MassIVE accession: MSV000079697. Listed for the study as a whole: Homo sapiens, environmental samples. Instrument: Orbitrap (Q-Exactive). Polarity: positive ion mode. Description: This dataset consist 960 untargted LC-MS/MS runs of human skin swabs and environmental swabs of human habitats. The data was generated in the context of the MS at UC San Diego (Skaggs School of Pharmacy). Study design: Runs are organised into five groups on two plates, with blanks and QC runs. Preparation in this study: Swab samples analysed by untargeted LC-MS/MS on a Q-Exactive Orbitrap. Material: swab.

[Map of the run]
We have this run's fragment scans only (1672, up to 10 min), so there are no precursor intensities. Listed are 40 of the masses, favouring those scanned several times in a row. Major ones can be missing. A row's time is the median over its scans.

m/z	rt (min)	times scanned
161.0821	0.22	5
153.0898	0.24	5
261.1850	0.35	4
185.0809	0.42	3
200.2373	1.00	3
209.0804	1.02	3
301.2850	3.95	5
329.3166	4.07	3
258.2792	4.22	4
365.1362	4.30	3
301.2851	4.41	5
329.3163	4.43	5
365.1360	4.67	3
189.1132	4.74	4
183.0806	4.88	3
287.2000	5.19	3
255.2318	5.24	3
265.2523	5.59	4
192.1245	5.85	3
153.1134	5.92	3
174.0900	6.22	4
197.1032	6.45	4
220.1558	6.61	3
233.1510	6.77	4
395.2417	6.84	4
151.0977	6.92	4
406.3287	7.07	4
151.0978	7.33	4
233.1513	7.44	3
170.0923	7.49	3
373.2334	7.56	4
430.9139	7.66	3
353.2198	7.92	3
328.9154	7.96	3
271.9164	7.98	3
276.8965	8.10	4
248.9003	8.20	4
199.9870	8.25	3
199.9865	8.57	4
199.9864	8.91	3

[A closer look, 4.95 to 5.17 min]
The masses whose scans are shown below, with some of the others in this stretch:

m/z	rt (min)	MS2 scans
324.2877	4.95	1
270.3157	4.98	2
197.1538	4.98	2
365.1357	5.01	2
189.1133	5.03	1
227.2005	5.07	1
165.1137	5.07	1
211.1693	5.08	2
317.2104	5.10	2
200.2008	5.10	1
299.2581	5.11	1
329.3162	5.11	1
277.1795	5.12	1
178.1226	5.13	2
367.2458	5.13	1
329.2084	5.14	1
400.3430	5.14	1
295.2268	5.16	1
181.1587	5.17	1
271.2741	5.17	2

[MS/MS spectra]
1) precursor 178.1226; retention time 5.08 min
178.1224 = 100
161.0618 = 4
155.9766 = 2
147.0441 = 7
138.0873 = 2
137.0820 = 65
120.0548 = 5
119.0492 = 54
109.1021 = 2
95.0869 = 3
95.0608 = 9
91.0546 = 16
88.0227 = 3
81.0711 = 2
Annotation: Ion formula C11H16NO+; adduct and structure open. This scan alone may not settle the call.

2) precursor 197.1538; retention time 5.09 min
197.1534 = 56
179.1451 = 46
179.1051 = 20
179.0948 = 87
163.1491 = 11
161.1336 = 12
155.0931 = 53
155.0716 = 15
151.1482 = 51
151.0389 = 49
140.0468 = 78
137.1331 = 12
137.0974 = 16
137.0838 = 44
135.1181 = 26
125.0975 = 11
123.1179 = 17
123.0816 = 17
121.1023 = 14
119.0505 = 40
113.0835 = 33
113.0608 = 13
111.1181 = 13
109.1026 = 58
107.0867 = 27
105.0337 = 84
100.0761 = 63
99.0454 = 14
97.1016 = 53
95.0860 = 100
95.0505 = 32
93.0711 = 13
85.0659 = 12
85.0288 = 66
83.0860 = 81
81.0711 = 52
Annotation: Ion formula C12H21O2+; adduct and structure open. This scan alone may not settle the call.

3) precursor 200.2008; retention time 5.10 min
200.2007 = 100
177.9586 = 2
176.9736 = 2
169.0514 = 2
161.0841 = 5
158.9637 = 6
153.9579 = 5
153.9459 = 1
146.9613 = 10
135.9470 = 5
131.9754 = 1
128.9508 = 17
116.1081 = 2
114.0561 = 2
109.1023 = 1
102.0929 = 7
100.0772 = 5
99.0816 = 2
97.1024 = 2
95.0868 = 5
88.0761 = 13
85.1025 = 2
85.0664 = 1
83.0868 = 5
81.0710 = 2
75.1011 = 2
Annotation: Ion formula C12H26NO+; adduct and structure open. This scan alone may not settle the call.

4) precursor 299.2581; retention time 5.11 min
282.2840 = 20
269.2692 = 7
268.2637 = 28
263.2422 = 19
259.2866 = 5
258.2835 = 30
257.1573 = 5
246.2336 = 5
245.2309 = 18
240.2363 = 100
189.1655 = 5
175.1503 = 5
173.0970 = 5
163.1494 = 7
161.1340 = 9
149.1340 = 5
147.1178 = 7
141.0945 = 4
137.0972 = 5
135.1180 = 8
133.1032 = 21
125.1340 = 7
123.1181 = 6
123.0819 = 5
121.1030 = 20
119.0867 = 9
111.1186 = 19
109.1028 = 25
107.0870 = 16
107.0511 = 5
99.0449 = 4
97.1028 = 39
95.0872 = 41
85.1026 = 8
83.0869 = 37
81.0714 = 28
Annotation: Ion formula C18H35O3+; adduct and structure open. This scan alone may not settle the call. Much of the strong signal is not assigned to this ion.

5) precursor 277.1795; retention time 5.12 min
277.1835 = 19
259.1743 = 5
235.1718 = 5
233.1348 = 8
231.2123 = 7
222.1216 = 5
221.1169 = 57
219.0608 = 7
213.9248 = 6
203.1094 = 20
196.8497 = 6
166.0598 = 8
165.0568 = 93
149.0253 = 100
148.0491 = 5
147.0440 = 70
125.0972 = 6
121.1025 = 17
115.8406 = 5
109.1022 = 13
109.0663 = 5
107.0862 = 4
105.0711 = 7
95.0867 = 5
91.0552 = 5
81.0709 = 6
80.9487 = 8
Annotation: Ion formula C17H25O3+; adduct and structure open. This scan alone may not settle the call.

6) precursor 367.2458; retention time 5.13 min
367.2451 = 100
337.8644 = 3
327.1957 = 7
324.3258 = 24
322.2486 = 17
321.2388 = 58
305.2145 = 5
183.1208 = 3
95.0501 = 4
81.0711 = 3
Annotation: Tentative composition C19H36NaO5+.

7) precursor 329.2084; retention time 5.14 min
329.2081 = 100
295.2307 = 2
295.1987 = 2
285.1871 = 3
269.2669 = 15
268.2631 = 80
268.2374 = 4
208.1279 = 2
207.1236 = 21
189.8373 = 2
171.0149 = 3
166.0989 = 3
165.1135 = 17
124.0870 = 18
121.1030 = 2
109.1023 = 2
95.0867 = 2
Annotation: Ion formula C19H30NaO3+; adduct and structure open. Another ion of the same compound would help confirm this. Much of the strong signal is not assigned to this ion.

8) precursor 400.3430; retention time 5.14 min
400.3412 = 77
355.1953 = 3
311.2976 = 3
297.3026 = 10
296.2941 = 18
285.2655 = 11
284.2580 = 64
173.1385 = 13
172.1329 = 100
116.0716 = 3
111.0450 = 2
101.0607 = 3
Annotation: Ranked ion formulas (unconfirmed): C23H46NO4+, score 0.69. If right, neutral C23H45NO4, [M+H]+. If C23H46NO4+: peaks explained: 284.2580 C17H34NO2+, 172.1329 C9H18NO2+.

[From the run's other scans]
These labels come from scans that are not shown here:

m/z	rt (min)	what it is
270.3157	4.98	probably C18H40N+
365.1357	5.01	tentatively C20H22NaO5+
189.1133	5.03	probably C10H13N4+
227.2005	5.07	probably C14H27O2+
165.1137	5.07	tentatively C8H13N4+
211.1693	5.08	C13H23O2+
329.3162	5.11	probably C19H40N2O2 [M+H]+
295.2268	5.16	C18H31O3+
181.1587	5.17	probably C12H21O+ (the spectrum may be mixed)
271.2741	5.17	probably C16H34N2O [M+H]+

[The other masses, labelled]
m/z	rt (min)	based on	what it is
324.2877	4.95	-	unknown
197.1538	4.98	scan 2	probably C12H21O2+
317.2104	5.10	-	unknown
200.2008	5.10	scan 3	probably C12H26NO+
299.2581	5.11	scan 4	probably C18H35O3+ (the spectrum may be mixed)
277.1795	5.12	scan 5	probably C17H25O3+
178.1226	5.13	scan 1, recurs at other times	probably C11H16NO+ (perhaps background, or a peak's tail)
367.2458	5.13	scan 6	tentatively C19H36NaO5+
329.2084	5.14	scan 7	probably C19H30NaO3+ (the spectrum may be mixed)
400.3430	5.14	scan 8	unknown